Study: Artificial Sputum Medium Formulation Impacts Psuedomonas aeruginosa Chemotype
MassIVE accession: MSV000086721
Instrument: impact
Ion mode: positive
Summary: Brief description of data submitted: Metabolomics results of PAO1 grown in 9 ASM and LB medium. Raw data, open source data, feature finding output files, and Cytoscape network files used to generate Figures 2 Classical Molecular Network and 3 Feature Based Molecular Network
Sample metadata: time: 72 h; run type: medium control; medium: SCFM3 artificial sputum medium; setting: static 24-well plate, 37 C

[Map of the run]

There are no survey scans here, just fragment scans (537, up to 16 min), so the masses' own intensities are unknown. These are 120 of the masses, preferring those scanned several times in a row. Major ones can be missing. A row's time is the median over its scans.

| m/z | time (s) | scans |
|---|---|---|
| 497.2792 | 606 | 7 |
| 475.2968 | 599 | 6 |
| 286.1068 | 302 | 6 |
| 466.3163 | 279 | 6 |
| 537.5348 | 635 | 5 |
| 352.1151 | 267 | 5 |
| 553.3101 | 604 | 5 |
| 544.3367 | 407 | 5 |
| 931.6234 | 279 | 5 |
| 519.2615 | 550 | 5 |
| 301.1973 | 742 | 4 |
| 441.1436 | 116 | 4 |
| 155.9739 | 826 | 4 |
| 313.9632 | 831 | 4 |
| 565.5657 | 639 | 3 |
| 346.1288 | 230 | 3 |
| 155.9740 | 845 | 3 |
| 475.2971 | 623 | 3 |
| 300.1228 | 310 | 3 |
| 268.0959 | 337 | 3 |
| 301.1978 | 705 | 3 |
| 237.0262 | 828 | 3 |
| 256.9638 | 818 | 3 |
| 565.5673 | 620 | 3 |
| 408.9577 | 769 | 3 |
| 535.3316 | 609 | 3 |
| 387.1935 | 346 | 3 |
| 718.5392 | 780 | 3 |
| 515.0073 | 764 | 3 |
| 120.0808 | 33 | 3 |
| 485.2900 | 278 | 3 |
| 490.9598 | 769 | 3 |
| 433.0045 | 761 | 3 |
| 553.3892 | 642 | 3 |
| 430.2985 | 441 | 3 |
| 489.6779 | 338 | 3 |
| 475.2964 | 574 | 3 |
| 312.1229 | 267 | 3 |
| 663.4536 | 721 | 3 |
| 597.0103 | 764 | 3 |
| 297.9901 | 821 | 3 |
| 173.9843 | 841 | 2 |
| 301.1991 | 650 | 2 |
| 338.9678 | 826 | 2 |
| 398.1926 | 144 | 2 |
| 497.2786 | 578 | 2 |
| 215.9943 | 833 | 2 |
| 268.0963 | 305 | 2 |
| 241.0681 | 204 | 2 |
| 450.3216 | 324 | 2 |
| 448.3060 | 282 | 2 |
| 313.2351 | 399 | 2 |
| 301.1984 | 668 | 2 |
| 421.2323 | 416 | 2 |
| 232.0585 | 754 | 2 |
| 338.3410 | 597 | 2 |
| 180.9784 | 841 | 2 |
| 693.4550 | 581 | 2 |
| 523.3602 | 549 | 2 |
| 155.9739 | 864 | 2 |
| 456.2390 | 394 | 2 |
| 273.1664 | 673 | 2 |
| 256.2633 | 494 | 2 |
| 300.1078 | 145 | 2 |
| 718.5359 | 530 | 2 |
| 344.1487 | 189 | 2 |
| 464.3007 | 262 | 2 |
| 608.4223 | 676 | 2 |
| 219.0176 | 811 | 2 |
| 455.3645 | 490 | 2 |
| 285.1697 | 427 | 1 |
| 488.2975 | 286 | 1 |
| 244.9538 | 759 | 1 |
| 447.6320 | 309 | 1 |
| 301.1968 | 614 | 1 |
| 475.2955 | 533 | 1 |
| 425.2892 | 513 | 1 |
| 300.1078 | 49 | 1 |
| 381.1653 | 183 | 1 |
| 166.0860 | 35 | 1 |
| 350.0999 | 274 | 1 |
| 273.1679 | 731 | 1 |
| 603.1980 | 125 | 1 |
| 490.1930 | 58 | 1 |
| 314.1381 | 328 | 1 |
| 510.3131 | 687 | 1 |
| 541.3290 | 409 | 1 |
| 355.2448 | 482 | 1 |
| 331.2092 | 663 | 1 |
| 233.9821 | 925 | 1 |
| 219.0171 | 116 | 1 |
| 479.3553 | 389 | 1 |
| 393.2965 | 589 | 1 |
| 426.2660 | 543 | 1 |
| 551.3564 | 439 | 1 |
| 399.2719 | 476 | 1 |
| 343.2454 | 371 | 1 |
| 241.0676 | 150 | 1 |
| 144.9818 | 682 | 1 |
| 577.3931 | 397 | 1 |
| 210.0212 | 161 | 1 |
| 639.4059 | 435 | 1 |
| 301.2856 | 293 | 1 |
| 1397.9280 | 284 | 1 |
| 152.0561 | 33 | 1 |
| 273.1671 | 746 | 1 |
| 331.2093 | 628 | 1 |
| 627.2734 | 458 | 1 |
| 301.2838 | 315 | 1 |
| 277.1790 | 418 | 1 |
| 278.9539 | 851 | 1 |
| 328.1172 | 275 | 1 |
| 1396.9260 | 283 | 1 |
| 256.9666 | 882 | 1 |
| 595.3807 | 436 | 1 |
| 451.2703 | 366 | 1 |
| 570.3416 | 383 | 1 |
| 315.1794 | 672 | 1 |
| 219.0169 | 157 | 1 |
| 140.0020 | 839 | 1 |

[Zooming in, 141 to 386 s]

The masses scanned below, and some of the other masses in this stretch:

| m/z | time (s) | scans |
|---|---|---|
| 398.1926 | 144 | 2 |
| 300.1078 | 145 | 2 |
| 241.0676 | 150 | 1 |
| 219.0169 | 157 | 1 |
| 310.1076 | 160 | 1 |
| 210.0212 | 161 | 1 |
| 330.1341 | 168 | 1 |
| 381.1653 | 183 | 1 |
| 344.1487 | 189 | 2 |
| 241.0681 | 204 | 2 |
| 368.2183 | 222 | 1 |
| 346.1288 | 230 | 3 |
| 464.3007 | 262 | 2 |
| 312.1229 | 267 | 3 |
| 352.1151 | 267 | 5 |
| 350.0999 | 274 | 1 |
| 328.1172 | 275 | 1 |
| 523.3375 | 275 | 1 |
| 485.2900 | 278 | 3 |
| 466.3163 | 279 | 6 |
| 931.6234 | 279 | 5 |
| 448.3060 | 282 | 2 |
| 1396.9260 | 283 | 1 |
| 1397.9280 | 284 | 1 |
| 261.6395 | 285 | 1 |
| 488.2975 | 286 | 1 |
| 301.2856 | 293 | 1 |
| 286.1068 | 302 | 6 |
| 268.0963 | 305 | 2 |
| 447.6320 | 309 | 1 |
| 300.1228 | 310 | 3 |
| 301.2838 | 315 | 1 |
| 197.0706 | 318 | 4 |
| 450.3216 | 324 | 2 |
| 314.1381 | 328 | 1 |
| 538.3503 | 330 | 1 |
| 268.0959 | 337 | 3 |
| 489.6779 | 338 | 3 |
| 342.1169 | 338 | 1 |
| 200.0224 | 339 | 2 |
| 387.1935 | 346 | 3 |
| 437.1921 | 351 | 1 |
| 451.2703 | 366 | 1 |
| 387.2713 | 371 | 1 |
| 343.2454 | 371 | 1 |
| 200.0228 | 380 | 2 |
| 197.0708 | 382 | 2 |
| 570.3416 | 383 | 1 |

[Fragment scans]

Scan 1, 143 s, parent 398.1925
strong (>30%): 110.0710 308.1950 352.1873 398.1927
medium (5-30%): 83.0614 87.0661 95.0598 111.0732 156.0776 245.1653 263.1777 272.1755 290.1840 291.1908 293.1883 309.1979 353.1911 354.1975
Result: Likely formula C18H27N3O7 ([M+H]+, ion C18H28N3O7+). Estimated probability 0.88.
Ranked candidates for C18H27N3O7 [M+H]+: O=C(CCCCCCCCC(C(=O)O)C(=O)O)NC(Cc1cnc[nH]1)C(=O)O (in silico): 17%; other: 83%
Peak assignments: 83.0614 = C4H7N2+; 95.0598 = C5H7N2+; 110.0710 = C5H8N3+; 156.0776 = C6H10N3O2+; 245.1653 = C15H21N2O+; 272.1755 = C16H22N3O+; 293.1883 = C16H25N2O3+; 308.1950 = C16H26N3O3+ (C2H2O4 lost); 352.1873 = C17H26N3O5+ (CH2O2 lost); 398.1927 = precursor

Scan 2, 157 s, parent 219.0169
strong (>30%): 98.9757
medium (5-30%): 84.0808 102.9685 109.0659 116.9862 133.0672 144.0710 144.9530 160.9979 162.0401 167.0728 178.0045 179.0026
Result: Reads as inorganic or metal-containing ion. A better scan would help confirm this. Estimated probability 0.78.

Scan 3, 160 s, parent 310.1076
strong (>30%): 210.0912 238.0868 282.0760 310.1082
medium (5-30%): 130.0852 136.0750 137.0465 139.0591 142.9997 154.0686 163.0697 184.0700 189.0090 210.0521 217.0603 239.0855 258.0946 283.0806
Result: Best ion formula, uncertain: C18H16NO4+. Estimated probability 0.54.
Ranked candidates for C18H15NO4 [M+H]+: ethyl 4-(1,3-dioxo-4H-isoquinolin-2-yl)benzoate, CCOC(=O)c1ccc(N2C(=O)Cc3ccccc3C2=O)cc1: 23%; other: 77%
Peak assignments: 136.0750 = C8H10NO+; 210.0912 = C14H12NO+; 238.0868 = C15H12NO2+ (C3H4O2 lost); 282.0760 = C16H12NO4+ (C2H4 lost); 310.1082 = precursor

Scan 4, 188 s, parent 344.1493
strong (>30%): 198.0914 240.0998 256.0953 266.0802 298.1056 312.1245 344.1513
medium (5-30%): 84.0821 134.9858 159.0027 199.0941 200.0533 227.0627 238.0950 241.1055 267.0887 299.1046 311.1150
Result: Likely formula C19H21NO5 ([M+H]+, ion C19H22NO5+). Estimated probability 0.73.
Peak assignments: 84.0821 = C5H10N+; 198.0914 = C13H12NO+; 256.0953 = C15H14NO3+ (C4H8O2 lost); 266.0802 = C16H12NO3+; 298.1056 = C17H16NO4+ (C2H6O lost); 312.1245 = C18H18NO4+ (CH4O lost); 344.1513 = precursor

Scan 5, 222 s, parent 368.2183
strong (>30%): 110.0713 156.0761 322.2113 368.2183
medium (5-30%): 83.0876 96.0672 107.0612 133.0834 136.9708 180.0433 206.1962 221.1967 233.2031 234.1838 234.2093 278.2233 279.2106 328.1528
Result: Ranked ion formulas (unconfirmed): C18H30N3O5+, score 0.31. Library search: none.

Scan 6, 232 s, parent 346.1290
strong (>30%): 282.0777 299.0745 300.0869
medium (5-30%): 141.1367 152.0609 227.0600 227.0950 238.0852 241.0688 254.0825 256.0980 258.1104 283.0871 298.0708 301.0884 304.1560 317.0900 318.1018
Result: Best ion formula, uncertain: C18H20NO6+. Estimated probability 0.56.
Peak assignments: 238.0852 = C15H12NO2+; 241.0688 = C11H13O6+; 254.0825 = C15H12NO3+ (C3H8O3 lost); 256.0980 = C15H14NO3+ (C3H6O3 lost); 282.0777 = C16H12NO4+; 298.0708 = C16H12NO5+; 300.0869 = C16H14NO5+ (C2H6O lost)

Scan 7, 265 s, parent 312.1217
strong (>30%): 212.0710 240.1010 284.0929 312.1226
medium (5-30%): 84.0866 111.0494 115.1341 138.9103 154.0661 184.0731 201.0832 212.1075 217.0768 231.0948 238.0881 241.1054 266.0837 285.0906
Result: Likely formula C18H17NO4 ([M+H]+, ion C18H18NO4+). Estimated probability 0.77.
Peak assignments: 154.0661 = C11H8N+; 212.0710 = C13H10NO2+; 212.1075 = C14H14NO+; 238.0881 = C15H12NO2+ (C3H6O2 lost); 240.1010 = C15H14NO2+ (C3H4O2 lost); 284.0929 = C16H14NO4+ (C2H4 lost); 312.1226 = precursor

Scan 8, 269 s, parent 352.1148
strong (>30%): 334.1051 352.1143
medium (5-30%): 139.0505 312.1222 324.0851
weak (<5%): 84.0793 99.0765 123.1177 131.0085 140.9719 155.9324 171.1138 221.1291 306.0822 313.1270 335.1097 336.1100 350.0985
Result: Best ion formula, uncertain: C18H19NNaO5+. A better scan would help confirm this. Estimated probability 0.77.
Ranked candidates for C18H19NO5 [M+Na]+: 4,5-dimethoxy-2-(3-phenylpropanoylamino)benzoic acid, COc1cc(NC(=O)CCc2ccccc2)c(C(=O)O)cc1OC: 17%; other: 83%
Peak assignments: 123.1177 = C9H15+; 324.0851 = C16H15NNaO5+ (C2H4 lost); 334.1051 = C18H17NNaO4+ (H2O lost); 352.1143 = precursor

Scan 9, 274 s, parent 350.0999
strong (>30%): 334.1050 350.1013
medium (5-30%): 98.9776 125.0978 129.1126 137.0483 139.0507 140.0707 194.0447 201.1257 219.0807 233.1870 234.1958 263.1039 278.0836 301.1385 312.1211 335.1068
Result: Best ion formula, uncertain: C18H17NNaO5+. A better scan would help confirm this.

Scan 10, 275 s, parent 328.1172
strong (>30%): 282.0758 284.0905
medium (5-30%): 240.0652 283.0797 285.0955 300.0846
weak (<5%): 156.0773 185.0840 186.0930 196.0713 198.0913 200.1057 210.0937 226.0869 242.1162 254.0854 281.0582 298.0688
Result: Likely formula C18H17NO5 ([M+H]+, ion C18H18NO5+). Estimated probability 0.72.
Peak assignments: 240.0652 = C14H10NO3+ (C4H8O2 lost); 282.0758 = C16H12NO4+ (C2H6O lost); 284.0905 = C16H14NO4+ (C2H4O lost); 300.0846 = C16H14NO5+ (C2H4 lost)

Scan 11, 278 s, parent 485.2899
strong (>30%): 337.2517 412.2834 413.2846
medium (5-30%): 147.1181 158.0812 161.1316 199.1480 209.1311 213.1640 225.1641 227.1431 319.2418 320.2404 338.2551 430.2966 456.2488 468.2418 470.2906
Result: Best ion formula, uncertain: C22H46O9P+. This spectrum alone may not be enough to confirm it.

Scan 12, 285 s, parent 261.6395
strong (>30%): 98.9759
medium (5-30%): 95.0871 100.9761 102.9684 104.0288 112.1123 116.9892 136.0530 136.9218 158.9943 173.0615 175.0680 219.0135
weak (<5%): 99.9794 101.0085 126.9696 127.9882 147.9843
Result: Reads as inorganic or metal-containing ion. Estimated probability 0.80.

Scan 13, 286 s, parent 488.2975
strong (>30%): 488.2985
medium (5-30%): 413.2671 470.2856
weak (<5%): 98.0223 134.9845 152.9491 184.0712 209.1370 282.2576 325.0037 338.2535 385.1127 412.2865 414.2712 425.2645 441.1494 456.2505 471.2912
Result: Likely formula C26H43NO6 ([M+Na]+, ion C26H43NNaO6+). Estimated probability 0.93. Likely class: Steroids and steroid derivatives.
Ranked candidates for C26H43NO6 [M+Na]+: CC(CCC(=O)NCC(=O)O)C1CCC2C3(O)CCC4CC(O)CCC4(C)C3CC(O)C12C: 6%; CC(CCC=O)C1CCC2C3C(O)CC4CC(O)(NCC(=O)O)CCC4(C)C3CC(O)C12C: 5%; glycocholic acid, CC(CCC(=O)NCC(=O)O)C1CCC2C3C(O)CC4CC(O)CCC4(C)C3CC(O)C12C: 5%; glycohyocholic acid, CC(CCC(=O)NCC(=O)O)C1CCC2C3C(O)C(O)C4CC(O)CCC4(C)C3CCC12C: 5%; CC(CCC(=O)NCC(=O)O)C1CCC2C3CC(O)C4(O)CC(O)CCC4(C)C3CCC12C: 5%; other: 74%
Peak assignments: 209.1370 = C9H21O5+; 338.2535 = C16H36NO6+; 412.2865 = C26H38NO3+; 413.2671 = C24H38NaO4+ (C2H5NO2 lost); 425.2645 = C25H38NaO4+ (CH5NO2 lost); 470.2856 = C26H41NNaO5+ (H2O lost); 488.2985 = precursor

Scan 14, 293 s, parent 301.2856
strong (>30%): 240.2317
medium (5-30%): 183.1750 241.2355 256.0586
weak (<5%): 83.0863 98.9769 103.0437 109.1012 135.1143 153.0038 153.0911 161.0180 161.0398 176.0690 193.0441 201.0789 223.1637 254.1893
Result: Likely lauramidopropyl dimethylamine oxide, CCCCCCCCCCCC(=O)NCCC[N+](C)(C)[O-] or a close isomer (C17H36N2O2, [M+H]+). Estimated probability 0.74. Likely class: Fatty Acyls.
Peak assignments: 183.1750 = C12H23O+; 240.2317 = C15H30NO+ (C2H7NO lost)

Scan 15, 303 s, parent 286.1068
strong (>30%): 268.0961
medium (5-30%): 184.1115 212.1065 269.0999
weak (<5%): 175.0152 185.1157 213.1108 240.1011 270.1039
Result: [M+H]+ of C16H15NO4, probably Coumarin 343, O=C(O)c1cc2cc3c4c(c2oc1=O)CCCN4CCC3. Estimated probability 0.82. Likely class: Coumarins and derivatives.
Ranked candidates for C16H15NO4 [M+H]+: Coumarin 343, O=C(O)c1cc2cc3c4c(c2oc1=O)CCCN4CCC3: 82%; other: 18%
Peak assignments: 184.1115 = C13H14N+; 212.1065 = C14H14NO+ (C2H2O3 lost); 268.0961 = C16H14NO3+ (H2O lost)

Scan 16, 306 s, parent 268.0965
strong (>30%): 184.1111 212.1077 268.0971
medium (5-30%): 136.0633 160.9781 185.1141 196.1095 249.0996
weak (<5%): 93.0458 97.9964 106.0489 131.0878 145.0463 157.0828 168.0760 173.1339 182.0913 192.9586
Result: Appears at about the same time as scan 15, and the two masses fit one molecule, C16H15NO4, as [M+H]+ there and [M+H-H2O]+ here. So this ion is probably C16H14NO3+.
Peak assignments: 184.1111 = C13H14N+ (C3O3 lost); 212.1077 = C14H14NO+ (C2O2 lost); 268.0971 = precursor

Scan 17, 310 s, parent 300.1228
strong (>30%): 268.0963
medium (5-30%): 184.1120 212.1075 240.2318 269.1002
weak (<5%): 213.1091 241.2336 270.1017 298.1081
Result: Likely formula C17H17NO4 ([M+H]+, ion C17H18NO4+). Estimated probability 0.92.
Ranked candidates for C17H17NO4 [M+H]+: COC(=O)c1cc2cc3c4c(c2oc1=O)CCCN4CCC3 (in silico): 21%; other: 79%
Peak assignments: 184.1120 = C13H14N+; 212.1075 = C14H14NO+ (C3H4O3 lost); 268.0963 = C16H14NO3+ (CH4O lost)

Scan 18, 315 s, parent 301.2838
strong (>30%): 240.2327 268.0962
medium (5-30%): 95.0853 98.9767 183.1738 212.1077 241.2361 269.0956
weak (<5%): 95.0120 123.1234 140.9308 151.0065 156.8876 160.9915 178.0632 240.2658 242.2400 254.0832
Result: [M+H]+ of C17H36N2O2; a weak lead is lauramidopropyl dimethylamine oxide, CCCCCCCCCCCC(=O)NCCC[N+](C)(C)[O-] or something close to it. Estimated probability 0.66.
Peak assignments: 95.0853 = C7H11+; 183.1738 = C12H23O+; 240.2327 = C15H30NO+ (C2H7NO lost)

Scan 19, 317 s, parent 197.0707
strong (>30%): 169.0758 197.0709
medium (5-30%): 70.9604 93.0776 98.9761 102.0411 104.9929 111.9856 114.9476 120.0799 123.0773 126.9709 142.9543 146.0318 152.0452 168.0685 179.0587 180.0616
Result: Likely formula C12H8N2O ([M+H]+, ion C12H9N2O+).

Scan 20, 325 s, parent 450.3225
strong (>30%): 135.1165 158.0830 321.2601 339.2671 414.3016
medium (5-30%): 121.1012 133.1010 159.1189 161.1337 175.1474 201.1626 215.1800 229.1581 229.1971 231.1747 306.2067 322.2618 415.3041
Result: Formula C26H43NO5, ion [M+H]+. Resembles glycodeoxycholic acid (CC(CCC(=O)NCC(=O)O)C1CCC2C3CCC4CC(O)CCC4(C)C3CC(O)C12C) but not peak for peak; possibly an isomer. Compound class: Steroids and steroid derivatives.
Peak assignments: 121.1012 = C9H13+; 133.1010 = C10H13+; 135.1165 = C10H15+; 161.1337 = C12H17+; 175.1474 = C13H19+; 201.1626 = C15H21+; 215.1800 = C16H23+; 229.1581 = C16H21O+; 231.1747 = C16H23O+; 321.2601 = C24H33+; 339.2671 = C24H35O+; 414.3016 = C26H40NO3+ (2 H2O lost)

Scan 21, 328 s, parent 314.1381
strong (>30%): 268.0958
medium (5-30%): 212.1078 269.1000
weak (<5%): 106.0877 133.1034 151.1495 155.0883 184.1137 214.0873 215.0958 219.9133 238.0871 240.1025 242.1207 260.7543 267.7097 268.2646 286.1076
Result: [M+H]+ of C18H19NO4, probably Coumarin 314, CCOC(=O)c1cc2cc3c4c(c2oc1=O)CCCN4CCC3. Estimated probability 0.87. Likely class: Coumarins and derivatives.
Ranked candidates for C18H19NO4 [M+H]+: Coumarin 314, CCOC(=O)c1cc2cc3c4c(c2oc1=O)CCCN4CCC3: 87%; other: 13%
Peak assignments: 212.1078 = C14H14NO+; 268.0958 = C16H14NO3+ (C2H6O lost)

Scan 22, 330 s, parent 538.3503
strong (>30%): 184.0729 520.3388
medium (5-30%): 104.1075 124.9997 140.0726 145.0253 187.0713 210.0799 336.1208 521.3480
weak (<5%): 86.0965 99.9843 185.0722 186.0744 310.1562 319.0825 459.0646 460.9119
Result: Likely the lipid LPC 18:1;O (C26H52NO8P, [M+H]+). Estimated probability 0.87.
Peak assignments: 104.1075 = C5H14NO+; 124.9997 = C2H6O4P+; 145.0253 = C2H10O5P+; 184.0729 = C5H15NO4P+; 520.3388 = C26H51NO7P+ (H2O lost)

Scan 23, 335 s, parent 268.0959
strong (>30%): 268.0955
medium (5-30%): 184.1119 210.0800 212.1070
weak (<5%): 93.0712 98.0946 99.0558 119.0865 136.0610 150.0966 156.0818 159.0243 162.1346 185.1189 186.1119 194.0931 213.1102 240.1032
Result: Best ion formula, uncertain: C16H14NO3+.

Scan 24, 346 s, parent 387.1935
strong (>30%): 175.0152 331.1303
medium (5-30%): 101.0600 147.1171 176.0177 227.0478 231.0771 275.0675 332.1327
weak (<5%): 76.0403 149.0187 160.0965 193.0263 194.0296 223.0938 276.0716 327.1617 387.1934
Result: Best ion formula, uncertain: C19H32O6P+. Estimated probability 0.66.
Ranked candidates for C19H31O6P [M+H]+: CC(C)(C)c1ccc(OP2(=O)OCC(CO)(CO)CO2)c(C(C)(C)C)c1 (in silico): 18%; other: 82%
Peak assignments: 101.0600 = C5H9O2+; 147.1171 = C11H15+; 175.0152 = C6H8O4P+; 227.0478 = C10H12O4P+; 231.0771 = C10H16O4P+; 275.0675 = C11H16O6P+; 331.1303 = C15H24O6P+ (C4H8 lost); 387.1934 = precursor

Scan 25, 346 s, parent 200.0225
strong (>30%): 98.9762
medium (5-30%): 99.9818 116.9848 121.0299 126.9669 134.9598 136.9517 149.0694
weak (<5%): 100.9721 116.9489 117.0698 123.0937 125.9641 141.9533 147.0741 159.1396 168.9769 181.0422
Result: Reads as inorganic or metal-containing ion. Estimated probability 0.80.

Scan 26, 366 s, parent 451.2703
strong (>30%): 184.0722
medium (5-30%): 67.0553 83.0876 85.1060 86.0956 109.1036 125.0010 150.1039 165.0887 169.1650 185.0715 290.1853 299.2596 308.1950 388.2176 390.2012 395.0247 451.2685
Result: Formula: undetermined. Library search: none.

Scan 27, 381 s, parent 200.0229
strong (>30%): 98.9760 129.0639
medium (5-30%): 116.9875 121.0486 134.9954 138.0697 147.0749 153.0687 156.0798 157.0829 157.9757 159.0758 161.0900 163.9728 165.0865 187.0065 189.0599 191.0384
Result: Reads as inorganic or metal-containing ion. A better scan would help confirm this. Estimated probability 0.78.

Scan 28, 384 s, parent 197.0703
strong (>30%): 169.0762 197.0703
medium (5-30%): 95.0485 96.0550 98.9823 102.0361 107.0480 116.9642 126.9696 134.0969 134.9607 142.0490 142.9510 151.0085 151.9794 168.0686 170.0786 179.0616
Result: Ion formula C12H9N2O+; adduct and structure open. Estimated probability 0.98.
Ranked candidates for C12H8N2O [M+H]+: 2-Hydroxyphenanzine, Oc1ccc2nc3ccccc3nc2c1: 16%; other: 84%
Peak assignments: 169.0762 = C11H9N2+ (CO lost); 179.0616 = C12H7N2+ (H2O lost)

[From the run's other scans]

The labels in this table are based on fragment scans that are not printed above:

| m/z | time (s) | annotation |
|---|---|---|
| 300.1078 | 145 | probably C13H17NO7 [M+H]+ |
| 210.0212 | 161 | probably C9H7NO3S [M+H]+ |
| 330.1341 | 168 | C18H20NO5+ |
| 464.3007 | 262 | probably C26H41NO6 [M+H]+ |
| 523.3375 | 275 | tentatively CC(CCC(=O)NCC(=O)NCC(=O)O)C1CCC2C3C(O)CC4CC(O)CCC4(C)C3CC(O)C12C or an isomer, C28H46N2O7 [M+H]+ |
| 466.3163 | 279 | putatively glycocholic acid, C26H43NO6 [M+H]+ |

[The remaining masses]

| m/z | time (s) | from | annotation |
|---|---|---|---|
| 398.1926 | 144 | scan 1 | probably C18H27N3O7 [M+H]+ |
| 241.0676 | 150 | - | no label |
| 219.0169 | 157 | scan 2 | probably an inorganic or metal-containing ion |
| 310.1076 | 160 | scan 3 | tentatively C18H16NO4+ |
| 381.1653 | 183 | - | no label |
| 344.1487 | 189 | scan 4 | probably C19H21NO5 [M+H]+ |
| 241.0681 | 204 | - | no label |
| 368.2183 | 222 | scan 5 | no label |
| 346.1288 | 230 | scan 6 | tentatively C18H20NO6+ |
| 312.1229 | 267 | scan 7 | probably C18H17NO4 [M+H]+ |
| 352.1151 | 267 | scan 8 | tentatively C18H19NNaO5+ |
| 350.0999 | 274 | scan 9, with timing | probably [M+Na]+ of the molecule that gives 328.1172 (C18H17NO5) |
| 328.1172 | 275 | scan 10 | probably C18H17NO5 [M+H]+ |
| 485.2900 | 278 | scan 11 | tentatively C22H46O9P+ |
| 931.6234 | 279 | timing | probably [2M+H]+ of the molecule that gives 466.3163 (putatively glycocholic acid) |
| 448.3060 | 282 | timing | probably [M+H-H2O]+ of the molecule that gives 466.3163 (putatively glycocholic acid) |
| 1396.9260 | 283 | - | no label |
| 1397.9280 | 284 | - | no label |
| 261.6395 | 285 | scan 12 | probably an inorganic or metal-containing ion |
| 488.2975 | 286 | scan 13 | probably C26H43NO6 [M+Na]+ |
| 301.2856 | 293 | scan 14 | likely lauramidopropyl dimethylamine oxide or an isomer, C17H36N2O2 [M+H]+, usually a lab contaminant |
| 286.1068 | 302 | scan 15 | likely Coumarin 343, C16H15NO4 [M+H]+, usually a lab contaminant |
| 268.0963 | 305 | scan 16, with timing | probably [M+H-H2O]+ of the molecule that gives 286.1068 (likely Coumarin 343), usually a lab contaminant |
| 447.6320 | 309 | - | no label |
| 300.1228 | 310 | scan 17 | probably C17H17NO4 [M+H]+ |
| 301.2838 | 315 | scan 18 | tentatively lauramidopropyl dimethylamine oxide or an isomer, C17H36N2O2 [M+H]+, usually a lab contaminant |
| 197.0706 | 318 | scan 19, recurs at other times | probably C12H8N2O [M+H]+ (perhaps background, or a peak's tail) |
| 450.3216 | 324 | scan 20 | tentatively glycodeoxycholic acid or an isomer, C26H43NO5 [M+H]+ |
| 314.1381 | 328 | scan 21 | likely Coumarin 314, C18H19NO4 [M+H]+, usually a lab contaminant |
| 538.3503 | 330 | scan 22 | likely LPC 18:1;O, C26H52NO8P [M+H]+ |
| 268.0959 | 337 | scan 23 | tentatively C16H14NO3+ |
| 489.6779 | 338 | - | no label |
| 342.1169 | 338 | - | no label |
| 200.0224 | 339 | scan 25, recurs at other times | probably an inorganic or metal-containing ion (perhaps background, or a peak's tail) |
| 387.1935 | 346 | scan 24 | tentatively C19H32O6P+ |
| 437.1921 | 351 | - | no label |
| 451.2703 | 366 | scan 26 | no label |
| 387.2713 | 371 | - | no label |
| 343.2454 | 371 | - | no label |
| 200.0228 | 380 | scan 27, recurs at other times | probably an inorganic or metal-containing ion (perhaps background, or a peak's tail) |
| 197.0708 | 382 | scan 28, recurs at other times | C12H9N2O+ (perhaps background, or a peak's tail) |
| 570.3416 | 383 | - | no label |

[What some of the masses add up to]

- At 275 s, 2 masses probably come from one molecule, C18H17NO5: 328.1172 [M+H]+ and 350.0999 [M+Na]+.
- At 279 s, 3 masses probably come from one molecule, putatively glycocholic acid (C26H43NO6): 466.3163 [M+H]+, 448.3060 [M+H-H2O]+ and 931.6234 [2M+H]+.
- At 302 s, 2 masses probably come from one molecule, likely Coumarin 343 (C16H15NO4), usually a lab contaminant: 286.1068 [M+H]+ and 268.0963 [M+H-H2O]+.